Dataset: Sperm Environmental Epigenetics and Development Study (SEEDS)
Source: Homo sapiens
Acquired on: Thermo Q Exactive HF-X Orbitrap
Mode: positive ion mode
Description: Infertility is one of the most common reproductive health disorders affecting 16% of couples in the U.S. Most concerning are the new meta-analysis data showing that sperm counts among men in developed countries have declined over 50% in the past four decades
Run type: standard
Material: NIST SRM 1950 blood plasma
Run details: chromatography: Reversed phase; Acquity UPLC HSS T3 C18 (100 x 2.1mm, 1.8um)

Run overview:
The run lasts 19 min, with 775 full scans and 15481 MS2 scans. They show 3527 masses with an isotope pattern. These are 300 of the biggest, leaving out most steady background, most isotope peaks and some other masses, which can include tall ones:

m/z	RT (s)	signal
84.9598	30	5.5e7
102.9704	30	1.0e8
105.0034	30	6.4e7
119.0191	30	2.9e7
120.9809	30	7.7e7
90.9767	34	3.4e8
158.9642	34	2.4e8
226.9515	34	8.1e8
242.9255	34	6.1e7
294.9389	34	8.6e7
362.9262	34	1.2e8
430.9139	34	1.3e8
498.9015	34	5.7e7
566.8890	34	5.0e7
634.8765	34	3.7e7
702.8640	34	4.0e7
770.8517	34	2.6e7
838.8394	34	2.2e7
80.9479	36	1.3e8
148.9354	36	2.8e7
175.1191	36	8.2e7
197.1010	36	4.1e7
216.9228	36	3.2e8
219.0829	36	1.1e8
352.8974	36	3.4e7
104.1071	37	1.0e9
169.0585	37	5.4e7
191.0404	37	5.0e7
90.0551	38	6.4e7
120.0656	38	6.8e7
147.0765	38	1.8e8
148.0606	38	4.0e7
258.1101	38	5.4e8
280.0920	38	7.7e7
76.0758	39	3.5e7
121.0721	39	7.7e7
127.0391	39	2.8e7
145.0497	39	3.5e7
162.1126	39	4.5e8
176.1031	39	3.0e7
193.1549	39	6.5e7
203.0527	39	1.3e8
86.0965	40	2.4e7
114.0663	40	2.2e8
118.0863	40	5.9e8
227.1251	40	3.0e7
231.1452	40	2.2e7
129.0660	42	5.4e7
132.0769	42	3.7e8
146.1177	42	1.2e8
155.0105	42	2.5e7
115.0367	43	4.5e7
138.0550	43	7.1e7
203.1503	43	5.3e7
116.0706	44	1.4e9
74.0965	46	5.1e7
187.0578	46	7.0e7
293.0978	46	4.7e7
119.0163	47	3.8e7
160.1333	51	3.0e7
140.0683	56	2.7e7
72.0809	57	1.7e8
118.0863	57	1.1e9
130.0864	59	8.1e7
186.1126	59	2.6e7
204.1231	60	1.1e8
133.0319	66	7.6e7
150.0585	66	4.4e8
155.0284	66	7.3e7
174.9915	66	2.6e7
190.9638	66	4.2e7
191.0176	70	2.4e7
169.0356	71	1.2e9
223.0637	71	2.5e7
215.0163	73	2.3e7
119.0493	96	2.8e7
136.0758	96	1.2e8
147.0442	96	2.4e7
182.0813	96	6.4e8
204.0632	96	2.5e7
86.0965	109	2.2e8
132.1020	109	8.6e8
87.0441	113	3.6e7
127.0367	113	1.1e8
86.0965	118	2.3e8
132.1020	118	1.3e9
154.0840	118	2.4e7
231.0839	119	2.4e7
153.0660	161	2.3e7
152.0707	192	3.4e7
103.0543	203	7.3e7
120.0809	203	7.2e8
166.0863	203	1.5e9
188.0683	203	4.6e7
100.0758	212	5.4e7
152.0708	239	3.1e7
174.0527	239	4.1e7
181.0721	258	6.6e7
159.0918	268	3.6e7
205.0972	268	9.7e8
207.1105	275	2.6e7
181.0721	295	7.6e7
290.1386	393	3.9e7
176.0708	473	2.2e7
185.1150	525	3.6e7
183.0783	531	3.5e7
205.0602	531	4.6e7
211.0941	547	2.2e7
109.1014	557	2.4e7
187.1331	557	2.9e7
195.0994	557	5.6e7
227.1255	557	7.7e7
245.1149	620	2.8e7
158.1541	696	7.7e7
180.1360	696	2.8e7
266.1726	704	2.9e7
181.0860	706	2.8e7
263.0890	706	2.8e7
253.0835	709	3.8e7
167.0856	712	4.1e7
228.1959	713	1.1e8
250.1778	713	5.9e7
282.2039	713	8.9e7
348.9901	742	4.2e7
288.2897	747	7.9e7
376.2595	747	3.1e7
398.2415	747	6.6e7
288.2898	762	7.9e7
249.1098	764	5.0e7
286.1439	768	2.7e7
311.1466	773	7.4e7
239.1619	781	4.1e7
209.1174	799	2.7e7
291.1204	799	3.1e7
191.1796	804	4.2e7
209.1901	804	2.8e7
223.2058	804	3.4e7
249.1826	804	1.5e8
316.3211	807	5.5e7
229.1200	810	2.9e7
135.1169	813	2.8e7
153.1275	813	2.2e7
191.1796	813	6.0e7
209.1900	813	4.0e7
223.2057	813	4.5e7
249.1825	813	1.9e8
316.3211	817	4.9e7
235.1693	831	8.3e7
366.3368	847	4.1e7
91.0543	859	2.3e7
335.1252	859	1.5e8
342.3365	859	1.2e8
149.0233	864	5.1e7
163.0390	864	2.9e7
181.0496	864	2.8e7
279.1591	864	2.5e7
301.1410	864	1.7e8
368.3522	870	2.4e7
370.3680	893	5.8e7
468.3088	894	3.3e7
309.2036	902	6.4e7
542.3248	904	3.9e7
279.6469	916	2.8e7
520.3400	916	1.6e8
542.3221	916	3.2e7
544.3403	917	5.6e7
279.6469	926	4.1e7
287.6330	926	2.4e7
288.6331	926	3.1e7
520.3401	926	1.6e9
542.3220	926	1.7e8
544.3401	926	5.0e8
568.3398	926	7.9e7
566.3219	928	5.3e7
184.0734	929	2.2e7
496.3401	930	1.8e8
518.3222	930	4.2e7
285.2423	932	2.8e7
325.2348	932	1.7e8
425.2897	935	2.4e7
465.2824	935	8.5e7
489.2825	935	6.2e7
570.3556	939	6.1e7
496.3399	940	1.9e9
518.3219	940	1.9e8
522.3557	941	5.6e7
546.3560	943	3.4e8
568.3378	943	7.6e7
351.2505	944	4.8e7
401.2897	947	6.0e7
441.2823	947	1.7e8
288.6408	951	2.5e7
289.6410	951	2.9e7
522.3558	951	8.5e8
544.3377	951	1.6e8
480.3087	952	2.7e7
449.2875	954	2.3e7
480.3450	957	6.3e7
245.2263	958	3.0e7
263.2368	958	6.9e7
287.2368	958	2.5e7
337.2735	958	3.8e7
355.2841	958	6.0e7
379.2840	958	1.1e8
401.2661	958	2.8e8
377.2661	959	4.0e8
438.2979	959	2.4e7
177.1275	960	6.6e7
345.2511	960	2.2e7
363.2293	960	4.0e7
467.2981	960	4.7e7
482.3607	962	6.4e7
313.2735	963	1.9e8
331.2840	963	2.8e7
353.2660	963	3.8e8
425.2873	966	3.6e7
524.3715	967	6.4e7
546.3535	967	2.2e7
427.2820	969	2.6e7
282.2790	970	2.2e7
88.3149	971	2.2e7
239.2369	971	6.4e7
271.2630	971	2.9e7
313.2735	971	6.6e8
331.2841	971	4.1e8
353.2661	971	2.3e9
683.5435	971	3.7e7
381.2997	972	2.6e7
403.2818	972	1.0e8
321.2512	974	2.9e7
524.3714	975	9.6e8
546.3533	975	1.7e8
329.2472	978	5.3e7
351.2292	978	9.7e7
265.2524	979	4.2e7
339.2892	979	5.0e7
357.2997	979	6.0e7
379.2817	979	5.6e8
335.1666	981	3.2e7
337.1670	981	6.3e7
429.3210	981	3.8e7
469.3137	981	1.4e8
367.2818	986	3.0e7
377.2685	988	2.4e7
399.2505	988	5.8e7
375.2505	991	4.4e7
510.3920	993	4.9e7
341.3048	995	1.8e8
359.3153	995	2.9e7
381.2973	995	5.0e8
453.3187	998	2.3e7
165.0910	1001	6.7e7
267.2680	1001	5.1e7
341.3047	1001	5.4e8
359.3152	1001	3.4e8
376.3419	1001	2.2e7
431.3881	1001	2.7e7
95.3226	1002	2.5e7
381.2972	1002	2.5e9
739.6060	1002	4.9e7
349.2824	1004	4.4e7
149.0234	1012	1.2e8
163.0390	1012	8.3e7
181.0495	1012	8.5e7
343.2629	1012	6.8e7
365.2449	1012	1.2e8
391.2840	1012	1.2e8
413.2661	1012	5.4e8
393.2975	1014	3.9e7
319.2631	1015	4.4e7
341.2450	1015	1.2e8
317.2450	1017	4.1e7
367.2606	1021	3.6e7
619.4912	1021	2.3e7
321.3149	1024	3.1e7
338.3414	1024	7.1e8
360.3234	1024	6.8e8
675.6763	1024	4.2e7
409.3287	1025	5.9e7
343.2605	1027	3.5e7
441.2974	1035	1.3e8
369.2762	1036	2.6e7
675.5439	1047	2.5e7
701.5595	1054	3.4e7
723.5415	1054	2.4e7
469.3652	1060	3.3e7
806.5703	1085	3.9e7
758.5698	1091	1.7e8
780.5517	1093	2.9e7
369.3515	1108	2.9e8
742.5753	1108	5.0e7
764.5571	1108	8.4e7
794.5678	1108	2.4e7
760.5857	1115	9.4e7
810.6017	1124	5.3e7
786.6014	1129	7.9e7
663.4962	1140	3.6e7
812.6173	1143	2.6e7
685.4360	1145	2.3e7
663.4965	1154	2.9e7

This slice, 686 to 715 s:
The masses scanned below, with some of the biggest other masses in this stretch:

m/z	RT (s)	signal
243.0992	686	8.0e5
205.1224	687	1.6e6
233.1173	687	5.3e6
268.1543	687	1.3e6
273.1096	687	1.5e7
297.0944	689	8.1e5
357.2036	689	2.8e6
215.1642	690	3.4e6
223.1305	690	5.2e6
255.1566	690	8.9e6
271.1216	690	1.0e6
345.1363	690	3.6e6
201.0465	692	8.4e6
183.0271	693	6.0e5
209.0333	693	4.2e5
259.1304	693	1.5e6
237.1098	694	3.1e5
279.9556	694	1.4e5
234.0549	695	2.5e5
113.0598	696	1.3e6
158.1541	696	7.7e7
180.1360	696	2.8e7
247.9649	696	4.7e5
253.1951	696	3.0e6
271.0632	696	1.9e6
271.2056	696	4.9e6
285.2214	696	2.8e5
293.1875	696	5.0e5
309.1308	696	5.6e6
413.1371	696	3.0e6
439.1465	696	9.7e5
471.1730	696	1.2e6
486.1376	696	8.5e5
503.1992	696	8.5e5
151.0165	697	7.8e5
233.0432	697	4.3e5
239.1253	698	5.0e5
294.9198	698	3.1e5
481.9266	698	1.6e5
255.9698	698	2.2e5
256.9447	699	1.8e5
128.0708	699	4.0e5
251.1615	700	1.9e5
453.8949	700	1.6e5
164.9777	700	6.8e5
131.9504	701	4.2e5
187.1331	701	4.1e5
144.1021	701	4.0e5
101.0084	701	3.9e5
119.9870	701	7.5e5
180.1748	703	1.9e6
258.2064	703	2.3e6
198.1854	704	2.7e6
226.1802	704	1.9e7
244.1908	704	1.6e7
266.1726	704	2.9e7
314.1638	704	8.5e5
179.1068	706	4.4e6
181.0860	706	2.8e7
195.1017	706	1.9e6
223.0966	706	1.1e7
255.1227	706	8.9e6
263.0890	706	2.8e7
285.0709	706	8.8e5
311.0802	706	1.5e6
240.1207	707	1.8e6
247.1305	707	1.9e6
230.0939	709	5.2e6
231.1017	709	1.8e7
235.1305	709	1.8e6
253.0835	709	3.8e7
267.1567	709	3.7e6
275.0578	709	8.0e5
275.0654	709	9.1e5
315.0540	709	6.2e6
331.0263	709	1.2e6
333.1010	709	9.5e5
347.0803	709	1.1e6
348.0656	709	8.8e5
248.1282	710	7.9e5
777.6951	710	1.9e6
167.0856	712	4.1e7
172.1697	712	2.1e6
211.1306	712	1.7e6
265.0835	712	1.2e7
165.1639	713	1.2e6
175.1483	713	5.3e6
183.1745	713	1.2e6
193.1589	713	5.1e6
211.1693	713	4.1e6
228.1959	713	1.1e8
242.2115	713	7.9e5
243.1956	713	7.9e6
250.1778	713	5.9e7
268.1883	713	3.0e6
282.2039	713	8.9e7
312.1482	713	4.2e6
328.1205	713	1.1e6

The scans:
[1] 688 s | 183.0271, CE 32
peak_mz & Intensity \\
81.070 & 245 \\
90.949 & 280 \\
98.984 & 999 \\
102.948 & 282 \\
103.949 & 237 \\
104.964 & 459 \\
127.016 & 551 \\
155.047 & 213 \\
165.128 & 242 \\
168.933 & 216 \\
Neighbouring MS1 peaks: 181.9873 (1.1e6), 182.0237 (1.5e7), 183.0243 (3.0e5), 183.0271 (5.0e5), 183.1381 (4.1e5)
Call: Likely inorganic or metal-containing ion. The spectrum may be mixed.

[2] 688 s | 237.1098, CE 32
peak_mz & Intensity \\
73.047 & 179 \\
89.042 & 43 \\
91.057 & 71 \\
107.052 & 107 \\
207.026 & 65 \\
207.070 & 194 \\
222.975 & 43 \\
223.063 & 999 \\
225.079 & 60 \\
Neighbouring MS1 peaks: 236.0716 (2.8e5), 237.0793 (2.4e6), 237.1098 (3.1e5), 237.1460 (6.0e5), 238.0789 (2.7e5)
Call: Likely siloxane background ion. The spectrum may be mixed.

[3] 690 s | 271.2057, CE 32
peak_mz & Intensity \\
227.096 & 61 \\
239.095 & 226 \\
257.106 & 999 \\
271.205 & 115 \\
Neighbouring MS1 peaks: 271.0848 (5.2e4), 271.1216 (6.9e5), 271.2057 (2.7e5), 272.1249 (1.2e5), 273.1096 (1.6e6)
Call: Ion formula C19H27O+; adduct and structure open. A better scan would help confirm this. Some main peaks are unassigned, so the spectrum may be mixed. The spectrum may be mixed.

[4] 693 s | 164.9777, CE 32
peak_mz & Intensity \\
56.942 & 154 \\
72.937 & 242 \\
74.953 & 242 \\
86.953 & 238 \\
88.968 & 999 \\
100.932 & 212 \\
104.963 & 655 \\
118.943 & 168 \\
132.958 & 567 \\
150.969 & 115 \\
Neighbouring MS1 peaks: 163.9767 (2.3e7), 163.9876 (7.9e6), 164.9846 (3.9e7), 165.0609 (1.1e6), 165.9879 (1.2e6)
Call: Likely inorganic or metal-containing ion. The spectrum may be mixed.

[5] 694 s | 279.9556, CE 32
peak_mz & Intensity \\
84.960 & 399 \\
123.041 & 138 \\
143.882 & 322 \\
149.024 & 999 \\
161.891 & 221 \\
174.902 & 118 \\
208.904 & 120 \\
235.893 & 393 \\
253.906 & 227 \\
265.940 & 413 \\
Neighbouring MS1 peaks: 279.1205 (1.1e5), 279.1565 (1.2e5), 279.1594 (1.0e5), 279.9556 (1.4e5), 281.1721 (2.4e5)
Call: Likely inorganic or metal-containing ion.

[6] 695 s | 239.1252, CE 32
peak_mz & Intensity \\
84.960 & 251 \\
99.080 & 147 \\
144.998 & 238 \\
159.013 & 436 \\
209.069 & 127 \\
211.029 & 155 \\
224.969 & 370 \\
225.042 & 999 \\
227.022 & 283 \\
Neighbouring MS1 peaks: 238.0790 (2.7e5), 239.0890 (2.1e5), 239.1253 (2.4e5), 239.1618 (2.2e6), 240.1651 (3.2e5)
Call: Likely siloxane background ion. The spectrum may be mixed.

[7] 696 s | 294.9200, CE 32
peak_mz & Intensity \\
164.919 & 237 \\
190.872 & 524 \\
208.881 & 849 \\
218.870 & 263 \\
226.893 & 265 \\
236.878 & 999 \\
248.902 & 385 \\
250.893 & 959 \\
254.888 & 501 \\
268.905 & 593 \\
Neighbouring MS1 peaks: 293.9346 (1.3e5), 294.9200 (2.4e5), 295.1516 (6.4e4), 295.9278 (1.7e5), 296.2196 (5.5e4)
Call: Likely inorganic or metal-containing ion.

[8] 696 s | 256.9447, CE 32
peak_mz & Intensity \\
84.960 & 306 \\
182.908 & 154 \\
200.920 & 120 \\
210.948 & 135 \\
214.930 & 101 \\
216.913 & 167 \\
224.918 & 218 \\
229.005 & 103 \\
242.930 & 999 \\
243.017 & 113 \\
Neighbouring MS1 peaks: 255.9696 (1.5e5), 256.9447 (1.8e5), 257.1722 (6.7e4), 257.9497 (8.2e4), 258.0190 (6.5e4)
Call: Likely inorganic or metal-containing ion. The spectrum may be mixed.

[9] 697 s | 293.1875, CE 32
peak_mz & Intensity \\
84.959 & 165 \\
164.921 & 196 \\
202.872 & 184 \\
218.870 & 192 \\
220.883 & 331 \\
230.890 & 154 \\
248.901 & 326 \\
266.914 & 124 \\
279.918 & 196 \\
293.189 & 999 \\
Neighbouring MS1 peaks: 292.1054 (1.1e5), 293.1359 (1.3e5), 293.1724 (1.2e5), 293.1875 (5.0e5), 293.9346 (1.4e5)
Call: Appears at about the same time as scan 3, and the two masses fit one molecule, C19H26O, as [M+H]+ there and [M+Na]+ here. So this ion is probably C19H26NaO+.

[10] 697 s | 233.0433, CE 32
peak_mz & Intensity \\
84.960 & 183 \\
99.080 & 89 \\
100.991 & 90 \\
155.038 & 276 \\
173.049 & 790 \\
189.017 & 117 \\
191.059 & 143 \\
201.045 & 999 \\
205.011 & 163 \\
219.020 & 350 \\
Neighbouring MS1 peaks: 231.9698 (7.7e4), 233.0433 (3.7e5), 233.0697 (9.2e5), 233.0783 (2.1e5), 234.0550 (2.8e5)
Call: No formula scored well. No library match. The spectrum may be mixed.

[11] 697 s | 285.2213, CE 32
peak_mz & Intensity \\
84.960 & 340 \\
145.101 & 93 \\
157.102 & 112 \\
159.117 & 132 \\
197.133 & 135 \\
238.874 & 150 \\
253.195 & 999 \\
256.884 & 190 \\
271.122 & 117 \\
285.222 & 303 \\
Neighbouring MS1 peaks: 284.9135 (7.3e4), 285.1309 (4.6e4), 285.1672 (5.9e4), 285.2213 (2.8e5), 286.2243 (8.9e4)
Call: Ion formula probably C20H29O+.
Chance of each structure: COC1CCC2(C)C(=CCC3C4CCC(=O)C4(C)CCC32)C1 as [M+H-H2O]+: 0.14; COC1CC2C3CCC(=O)C3(C)CCC2C2(C)CCC3CC312 as [M+H-H2O]+: 0.09; COC1CCC2C3C=CC4=CCC=CC4(C)C3CCC12C as [M+H]+: 0.05; COC1C=C2CC(O)CCC2(C)C2CCC3(C)C(O)CCC3C12 as [M+H-2H2O]+: 0.04; COC1CC2C3CCC(=O)C3(C)CCC2C2(C)CCCC=C12 as [M+H-H2O]+: 0.03; not listed: 0.65
Fragment ions: 145.101 C11H13+; 157.102 C12H13+; 159.117 C12H15+; 197.133 C15H17+ (loss of C5H12O); 253.195 C19H25+ (loss of CH4O); 285.222 C20H29O+ precursor

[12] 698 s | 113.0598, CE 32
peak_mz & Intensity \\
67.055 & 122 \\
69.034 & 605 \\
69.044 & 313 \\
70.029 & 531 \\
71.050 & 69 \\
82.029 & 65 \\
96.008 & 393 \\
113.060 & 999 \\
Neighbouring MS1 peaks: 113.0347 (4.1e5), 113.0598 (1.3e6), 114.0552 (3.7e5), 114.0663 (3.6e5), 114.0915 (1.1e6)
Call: Ion formula C6H9O2+; adduct and structure open.

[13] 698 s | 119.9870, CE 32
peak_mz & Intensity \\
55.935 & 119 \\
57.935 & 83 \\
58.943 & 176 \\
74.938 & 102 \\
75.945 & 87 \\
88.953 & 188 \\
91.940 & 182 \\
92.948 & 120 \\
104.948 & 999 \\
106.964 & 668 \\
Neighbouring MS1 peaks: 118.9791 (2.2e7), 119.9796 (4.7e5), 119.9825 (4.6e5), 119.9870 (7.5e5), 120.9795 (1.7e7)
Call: Likely inorganic or metal-containing ion. The spectrum may be mixed.

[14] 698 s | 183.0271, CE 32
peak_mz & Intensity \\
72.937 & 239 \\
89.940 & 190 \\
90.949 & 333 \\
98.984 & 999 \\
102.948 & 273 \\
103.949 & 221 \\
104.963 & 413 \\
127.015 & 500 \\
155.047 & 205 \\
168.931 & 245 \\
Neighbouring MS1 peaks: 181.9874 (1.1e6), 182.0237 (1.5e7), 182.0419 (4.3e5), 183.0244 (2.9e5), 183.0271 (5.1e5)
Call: Likely inorganic or metal-containing ion. The spectrum may be mixed.

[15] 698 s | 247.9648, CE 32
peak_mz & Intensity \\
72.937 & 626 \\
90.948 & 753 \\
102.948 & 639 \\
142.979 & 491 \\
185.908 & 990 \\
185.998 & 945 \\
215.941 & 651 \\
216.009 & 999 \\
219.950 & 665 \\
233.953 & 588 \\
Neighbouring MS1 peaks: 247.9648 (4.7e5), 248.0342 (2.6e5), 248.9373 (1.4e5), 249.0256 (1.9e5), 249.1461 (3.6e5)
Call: Likely inorganic or metal-containing ion. The spectrum may be mixed.

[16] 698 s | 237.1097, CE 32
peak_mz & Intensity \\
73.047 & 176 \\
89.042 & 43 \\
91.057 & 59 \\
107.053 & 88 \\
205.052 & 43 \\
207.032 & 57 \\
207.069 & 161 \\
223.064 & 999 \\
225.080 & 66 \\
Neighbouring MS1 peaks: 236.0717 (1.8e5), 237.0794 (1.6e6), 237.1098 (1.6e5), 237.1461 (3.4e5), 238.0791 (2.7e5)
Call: Likely siloxane background ion. The spectrum may be mixed.

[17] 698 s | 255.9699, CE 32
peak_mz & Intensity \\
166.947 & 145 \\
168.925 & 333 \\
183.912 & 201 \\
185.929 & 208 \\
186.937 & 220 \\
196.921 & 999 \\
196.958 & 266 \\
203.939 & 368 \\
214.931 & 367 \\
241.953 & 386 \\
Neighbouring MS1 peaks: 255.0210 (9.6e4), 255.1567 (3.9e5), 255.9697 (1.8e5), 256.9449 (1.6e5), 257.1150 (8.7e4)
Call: Likely inorganic or metal-containing ion.

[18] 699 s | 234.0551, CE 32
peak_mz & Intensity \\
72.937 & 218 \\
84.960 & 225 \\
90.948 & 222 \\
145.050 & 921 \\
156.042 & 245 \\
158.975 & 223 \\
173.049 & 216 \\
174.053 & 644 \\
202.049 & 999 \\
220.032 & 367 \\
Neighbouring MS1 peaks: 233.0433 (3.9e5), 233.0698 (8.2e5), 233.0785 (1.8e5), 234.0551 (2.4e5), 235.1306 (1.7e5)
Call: Low-mass fragments fit 145.050 C6H9O4+. No formula scored well. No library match.

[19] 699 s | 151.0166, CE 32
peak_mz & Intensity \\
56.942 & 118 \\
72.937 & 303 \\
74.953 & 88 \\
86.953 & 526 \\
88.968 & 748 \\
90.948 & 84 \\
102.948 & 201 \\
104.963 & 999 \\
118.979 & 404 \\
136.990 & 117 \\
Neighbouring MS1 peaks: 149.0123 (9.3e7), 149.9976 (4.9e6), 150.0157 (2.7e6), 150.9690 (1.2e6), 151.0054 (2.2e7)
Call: Likely inorganic or metal-containing ion. The spectrum may be mixed.

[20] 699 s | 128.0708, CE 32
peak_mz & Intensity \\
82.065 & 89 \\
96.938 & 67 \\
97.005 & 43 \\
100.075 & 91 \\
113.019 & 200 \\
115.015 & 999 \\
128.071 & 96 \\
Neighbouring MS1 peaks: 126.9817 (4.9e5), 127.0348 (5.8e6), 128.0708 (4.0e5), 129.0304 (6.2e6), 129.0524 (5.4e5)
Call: Ion formula C6H10NO2+; adduct and structure open. A better scan would help confirm this. Some main peaks are unassigned, so the spectrum may be mixed. The spectrum may be mixed.

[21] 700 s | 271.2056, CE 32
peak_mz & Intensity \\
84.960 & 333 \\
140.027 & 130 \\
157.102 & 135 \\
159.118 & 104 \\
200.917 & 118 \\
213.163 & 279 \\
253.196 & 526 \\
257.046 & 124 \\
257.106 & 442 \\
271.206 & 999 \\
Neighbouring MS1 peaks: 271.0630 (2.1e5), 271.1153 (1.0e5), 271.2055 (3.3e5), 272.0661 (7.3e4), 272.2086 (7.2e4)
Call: Ion formula C19H27O+; adduct and structure open. The spectrum may be mixed.

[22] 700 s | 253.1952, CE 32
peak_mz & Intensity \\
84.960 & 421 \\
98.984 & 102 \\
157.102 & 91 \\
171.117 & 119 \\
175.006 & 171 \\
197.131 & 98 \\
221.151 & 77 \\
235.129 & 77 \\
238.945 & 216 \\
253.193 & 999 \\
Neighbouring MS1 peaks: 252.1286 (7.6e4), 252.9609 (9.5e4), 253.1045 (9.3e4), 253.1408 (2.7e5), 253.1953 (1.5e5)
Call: Comes out with scan 3, and the two masses fit one molecule, C19H26O, as [M+H]+ there and [M+H-H2O]+ here. Going by this scan only: Low-mass fragments fit 171.117 C13H15+, 157.102 C12H13+. No formula scored well. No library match. The spectrum may be mixed.

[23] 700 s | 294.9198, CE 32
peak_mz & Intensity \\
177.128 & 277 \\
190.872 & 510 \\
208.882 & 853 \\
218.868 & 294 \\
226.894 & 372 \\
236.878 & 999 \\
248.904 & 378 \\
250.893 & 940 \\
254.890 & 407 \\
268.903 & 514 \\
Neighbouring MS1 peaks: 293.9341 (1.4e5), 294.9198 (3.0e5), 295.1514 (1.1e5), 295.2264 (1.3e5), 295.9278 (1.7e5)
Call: Likely inorganic or metal-containing ion. The spectrum may be mixed.

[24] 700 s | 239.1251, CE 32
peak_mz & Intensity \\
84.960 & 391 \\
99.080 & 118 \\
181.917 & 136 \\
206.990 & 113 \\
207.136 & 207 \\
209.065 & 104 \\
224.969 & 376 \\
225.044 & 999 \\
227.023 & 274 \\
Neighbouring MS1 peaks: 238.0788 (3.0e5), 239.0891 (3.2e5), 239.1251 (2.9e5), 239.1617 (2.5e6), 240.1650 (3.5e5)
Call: Likely siloxane background ion. The spectrum may be mixed.

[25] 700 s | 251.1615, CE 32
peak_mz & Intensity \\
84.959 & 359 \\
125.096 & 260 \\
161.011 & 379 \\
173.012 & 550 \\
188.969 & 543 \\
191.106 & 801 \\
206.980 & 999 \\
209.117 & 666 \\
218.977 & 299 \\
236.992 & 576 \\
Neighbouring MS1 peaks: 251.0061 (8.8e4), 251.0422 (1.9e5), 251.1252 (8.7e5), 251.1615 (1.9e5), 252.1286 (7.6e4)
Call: Ion formula probably C13H24NaO3+. Another ion of the same compound would help confirm this. Some main peaks are unassigned, so the spectrum may be mixed. The spectrum may be mixed.

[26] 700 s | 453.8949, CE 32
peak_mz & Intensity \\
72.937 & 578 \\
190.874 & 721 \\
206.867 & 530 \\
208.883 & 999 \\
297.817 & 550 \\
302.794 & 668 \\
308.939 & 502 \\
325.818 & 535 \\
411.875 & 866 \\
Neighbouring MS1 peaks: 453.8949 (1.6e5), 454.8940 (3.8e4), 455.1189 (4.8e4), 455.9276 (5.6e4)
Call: Likely inorganic or metal-containing ion.

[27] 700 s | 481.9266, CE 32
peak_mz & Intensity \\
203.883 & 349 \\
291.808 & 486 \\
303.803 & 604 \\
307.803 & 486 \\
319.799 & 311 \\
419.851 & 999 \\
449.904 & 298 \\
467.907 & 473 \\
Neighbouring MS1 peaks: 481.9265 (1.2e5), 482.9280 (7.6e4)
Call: Likely inorganic or metal-containing ion.

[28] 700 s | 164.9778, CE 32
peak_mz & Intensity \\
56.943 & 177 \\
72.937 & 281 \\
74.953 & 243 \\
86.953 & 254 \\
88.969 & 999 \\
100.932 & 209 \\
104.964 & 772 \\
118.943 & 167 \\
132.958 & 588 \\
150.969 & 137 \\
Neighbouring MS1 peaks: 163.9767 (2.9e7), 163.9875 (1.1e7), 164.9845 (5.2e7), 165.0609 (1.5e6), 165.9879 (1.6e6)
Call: Likely inorganic or metal-containing ion. The spectrum may be mixed.

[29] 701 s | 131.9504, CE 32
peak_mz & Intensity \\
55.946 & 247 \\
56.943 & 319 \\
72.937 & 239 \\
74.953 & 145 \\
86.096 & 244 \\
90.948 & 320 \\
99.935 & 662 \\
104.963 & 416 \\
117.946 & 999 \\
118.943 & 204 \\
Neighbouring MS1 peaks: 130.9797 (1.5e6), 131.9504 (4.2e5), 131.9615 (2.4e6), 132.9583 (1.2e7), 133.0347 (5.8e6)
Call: Likely inorganic or metal-containing ion. The spectrum may be mixed.

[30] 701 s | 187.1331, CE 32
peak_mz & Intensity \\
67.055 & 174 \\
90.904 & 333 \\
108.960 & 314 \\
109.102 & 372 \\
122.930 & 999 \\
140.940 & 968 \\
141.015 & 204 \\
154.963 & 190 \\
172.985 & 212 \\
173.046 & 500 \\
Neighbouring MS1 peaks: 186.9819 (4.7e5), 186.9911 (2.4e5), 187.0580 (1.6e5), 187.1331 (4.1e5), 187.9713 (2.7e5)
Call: Ion formula probably C10H19O3+. Some main peaks are unassigned, so the spectrum may be mixed. The spectrum may be mixed.

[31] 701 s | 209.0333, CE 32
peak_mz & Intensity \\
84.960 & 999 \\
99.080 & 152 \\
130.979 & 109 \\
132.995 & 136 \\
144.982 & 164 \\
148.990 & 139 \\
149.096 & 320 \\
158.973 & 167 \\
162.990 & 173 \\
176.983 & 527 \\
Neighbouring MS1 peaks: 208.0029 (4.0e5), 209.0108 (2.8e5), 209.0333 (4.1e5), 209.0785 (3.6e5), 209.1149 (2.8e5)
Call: Likely inorganic or metal-containing ion. The spectrum may be mixed.

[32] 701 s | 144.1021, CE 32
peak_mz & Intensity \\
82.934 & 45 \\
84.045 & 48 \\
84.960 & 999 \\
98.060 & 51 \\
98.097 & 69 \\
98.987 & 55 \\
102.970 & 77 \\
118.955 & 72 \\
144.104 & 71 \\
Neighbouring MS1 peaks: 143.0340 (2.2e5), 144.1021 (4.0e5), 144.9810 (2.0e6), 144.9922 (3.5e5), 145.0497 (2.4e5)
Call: Ion formula probably C7H14NO2+. This spectrum alone may not be enough to confirm it. Some main peaks are unassigned, so the spectrum may be mixed. The spectrum may be mixed.

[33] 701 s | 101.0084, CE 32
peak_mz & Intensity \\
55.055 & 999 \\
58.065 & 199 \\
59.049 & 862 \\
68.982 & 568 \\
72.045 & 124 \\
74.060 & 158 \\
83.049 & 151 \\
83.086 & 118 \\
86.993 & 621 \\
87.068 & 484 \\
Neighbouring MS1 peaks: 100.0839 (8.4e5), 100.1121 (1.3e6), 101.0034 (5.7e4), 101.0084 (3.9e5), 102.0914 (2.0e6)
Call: Neutral losses: CH4O to 68.982. No formula scored well. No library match. The spectrum may be mixed.

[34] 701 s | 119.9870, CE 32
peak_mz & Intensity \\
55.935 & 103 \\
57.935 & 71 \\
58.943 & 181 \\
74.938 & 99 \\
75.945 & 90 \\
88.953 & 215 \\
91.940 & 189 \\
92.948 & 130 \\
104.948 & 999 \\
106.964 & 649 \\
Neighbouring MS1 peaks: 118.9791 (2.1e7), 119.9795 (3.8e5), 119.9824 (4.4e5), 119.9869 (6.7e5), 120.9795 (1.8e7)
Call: Likely inorganic or metal-containing ion. The spectrum may be mixed.

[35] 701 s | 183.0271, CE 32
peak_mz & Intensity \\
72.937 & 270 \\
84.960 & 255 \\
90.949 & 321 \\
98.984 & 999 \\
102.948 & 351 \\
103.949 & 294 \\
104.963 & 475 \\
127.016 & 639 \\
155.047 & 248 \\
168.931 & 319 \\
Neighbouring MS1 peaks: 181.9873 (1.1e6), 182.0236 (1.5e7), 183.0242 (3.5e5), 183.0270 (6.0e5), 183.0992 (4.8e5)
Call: Likely inorganic or metal-containing ion. The spectrum may be mixed.

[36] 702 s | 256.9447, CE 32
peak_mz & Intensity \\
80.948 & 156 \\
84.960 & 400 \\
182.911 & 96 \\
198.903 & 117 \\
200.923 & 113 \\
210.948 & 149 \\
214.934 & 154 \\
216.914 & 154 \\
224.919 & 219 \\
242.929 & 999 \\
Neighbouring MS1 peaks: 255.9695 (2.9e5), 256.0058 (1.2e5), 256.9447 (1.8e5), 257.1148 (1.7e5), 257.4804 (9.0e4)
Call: Likely inorganic or metal-containing ion. The spectrum may be mixed.

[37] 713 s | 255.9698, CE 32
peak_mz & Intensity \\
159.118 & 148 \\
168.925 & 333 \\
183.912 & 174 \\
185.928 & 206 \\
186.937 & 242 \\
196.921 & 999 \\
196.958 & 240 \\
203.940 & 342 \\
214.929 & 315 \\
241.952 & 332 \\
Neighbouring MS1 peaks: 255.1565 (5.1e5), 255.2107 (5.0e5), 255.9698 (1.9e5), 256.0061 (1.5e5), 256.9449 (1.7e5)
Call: Likely inorganic or metal-containing ion. The spectrum may be mixed.

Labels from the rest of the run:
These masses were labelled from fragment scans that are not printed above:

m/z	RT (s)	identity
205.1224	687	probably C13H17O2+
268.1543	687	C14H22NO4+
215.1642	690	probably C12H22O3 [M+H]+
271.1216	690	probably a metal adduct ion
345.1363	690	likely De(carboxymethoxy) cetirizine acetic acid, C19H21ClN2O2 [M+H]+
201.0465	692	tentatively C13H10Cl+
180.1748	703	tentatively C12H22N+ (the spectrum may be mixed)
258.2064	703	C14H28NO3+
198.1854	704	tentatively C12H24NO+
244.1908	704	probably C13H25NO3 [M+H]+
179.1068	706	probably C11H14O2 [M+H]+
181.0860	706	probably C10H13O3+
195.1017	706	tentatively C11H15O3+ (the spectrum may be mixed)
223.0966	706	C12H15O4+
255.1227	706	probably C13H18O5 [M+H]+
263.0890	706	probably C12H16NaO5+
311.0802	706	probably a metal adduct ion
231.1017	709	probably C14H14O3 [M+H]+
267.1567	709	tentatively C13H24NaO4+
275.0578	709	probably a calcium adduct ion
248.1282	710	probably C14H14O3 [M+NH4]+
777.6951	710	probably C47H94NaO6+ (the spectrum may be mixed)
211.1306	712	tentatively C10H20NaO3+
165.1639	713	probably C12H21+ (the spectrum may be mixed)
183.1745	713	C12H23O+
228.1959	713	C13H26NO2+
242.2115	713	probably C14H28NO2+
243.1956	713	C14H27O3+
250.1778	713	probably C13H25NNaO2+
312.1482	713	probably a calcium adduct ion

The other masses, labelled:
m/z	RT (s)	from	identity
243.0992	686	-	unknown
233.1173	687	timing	probably [M+H-H2O]+ of the molecule that gives 268.1543 (C14H18O4)
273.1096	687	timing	probably [M+Na]+ of the molecule that gives 268.1543 (C14H18O4)
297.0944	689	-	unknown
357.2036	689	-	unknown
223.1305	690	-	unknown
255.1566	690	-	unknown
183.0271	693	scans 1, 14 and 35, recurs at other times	probably an inorganic or metal-containing ion (perhaps background, or a peak's tail)
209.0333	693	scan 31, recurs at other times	probably an inorganic or metal-containing ion (perhaps background, or a peak's tail)
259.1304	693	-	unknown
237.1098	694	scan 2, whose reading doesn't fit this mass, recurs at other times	unknown (perhaps background, or a peak's tail)
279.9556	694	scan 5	probably an inorganic or metal-containing ion
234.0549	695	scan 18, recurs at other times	unknown (perhaps background, or a peak's tail)
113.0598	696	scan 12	probably C6H9O2+
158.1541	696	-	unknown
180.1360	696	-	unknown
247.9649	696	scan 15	probably an inorganic or metal-containing ion
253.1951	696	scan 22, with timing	probably [M+H-H2O]+ of the molecule that gives 271.2056 (C19H26O)
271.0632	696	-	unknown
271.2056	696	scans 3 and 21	probably C19H27O+ (the spectrum may be mixed), which with 293.1875 and 253.1951 fits [M+H]+ of C19H26O
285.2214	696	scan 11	tentatively C20H29O+
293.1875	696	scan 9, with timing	probably [M+Na]+ of the molecule that gives 271.2056 (C19H26O)
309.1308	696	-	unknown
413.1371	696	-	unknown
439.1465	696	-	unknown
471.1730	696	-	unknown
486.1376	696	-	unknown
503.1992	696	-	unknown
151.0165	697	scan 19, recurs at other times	probably an inorganic or metal-containing ion (perhaps background, or a peak's tail)
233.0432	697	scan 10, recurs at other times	unknown (perhaps background, or a peak's tail)
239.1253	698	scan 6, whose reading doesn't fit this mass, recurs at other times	unknown (perhaps background, or a peak's tail)
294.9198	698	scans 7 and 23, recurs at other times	probably an inorganic or metal-containing ion (perhaps background, or a peak's tail)
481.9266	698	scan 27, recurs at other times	probably an inorganic or metal-containing ion (perhaps background, or a peak's tail)
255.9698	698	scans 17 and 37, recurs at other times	probably an inorganic or metal-containing ion (perhaps background, or a peak's tail)
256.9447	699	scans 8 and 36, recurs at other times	probably an inorganic or metal-containing ion (perhaps background, or a peak's tail)
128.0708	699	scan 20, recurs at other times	probably C6H10NO2+ (the spectrum may be mixed) (perhaps background, or a peak's tail)
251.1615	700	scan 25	tentatively C13H24NaO3+ (the spectrum may be mixed)
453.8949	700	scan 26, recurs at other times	probably an inorganic or metal-containing ion (perhaps background, or a peak's tail)
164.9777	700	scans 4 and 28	probably an inorganic or metal-containing ion
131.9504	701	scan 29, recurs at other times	probably an inorganic or metal-containing ion (perhaps background, or a peak's tail)
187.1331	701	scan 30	tentatively C10H19O3+ (the spectrum may be mixed)
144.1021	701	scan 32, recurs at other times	tentatively C7H14NO2+ (the spectrum may be mixed) (perhaps background, or a peak's tail)
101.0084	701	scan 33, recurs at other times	unknown (perhaps background, or a peak's tail)
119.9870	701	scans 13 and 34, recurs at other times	probably an inorganic or metal-containing ion (perhaps background, or a peak's tail)
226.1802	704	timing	probably [M+H-H2O]+ of the molecule that gives 244.1908 (C13H25NO3)
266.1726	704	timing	probably [M+Na]+ of the molecule that gives 244.1908 (C13H25NO3)
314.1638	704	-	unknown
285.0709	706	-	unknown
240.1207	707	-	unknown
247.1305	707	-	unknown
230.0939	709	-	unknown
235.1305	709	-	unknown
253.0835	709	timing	probably [M+Na]+ of the molecule that gives 231.1017 (C14H14O3)
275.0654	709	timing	probably [M+2Na-H]+ of the molecule that gives 231.1017 (C14H14O3)
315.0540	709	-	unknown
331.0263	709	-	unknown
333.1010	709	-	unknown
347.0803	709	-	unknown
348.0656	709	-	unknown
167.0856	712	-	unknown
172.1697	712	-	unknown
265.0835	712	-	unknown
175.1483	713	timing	probably [M+H-2H2O]+ of the molecule that gives 228.1959 (C13H22O2)
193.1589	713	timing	probably [M+H-H2O]+ of the molecule that gives 228.1959 (C13H22O2)
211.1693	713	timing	probably [M+H]+ of the molecule that gives 228.1959 (C13H22O2)
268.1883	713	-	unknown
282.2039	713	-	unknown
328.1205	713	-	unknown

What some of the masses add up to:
- At 687 s, 3 masses probably come from one molecule, C14H18O4: 268.1543 [M+NH4]+, 273.1096 [M+Na]+ and 233.1173 [M+H-H2O]+.
- At 696 s, 3 masses probably come from one molecule, C19H26O: 271.2056 [M+H]+, 293.1875 [M+Na]+ and 253.1951 [M+H-H2O]+.
- At 704 s, 3 masses probably come from one molecule, C13H25NO3: 244.1908 [M+H]+, 266.1726 [M+Na]+ and 226.1802 [M+H-H2O]+.
- At 709 s, 3 masses probably come from one molecule, C14H14O3: 231.1017 [M+H]+, 253.0835 [M+Na]+ and 275.0654 [M+2Na-H]+.
- At 713 s, 4 masses probably come from one molecule, C13H22O2: 228.1959 [M+NH4]+, 211.1693 [M+H]+, 193.1589 [M+H-H2O]+ and 175.1483 [M+H-2H2O]+.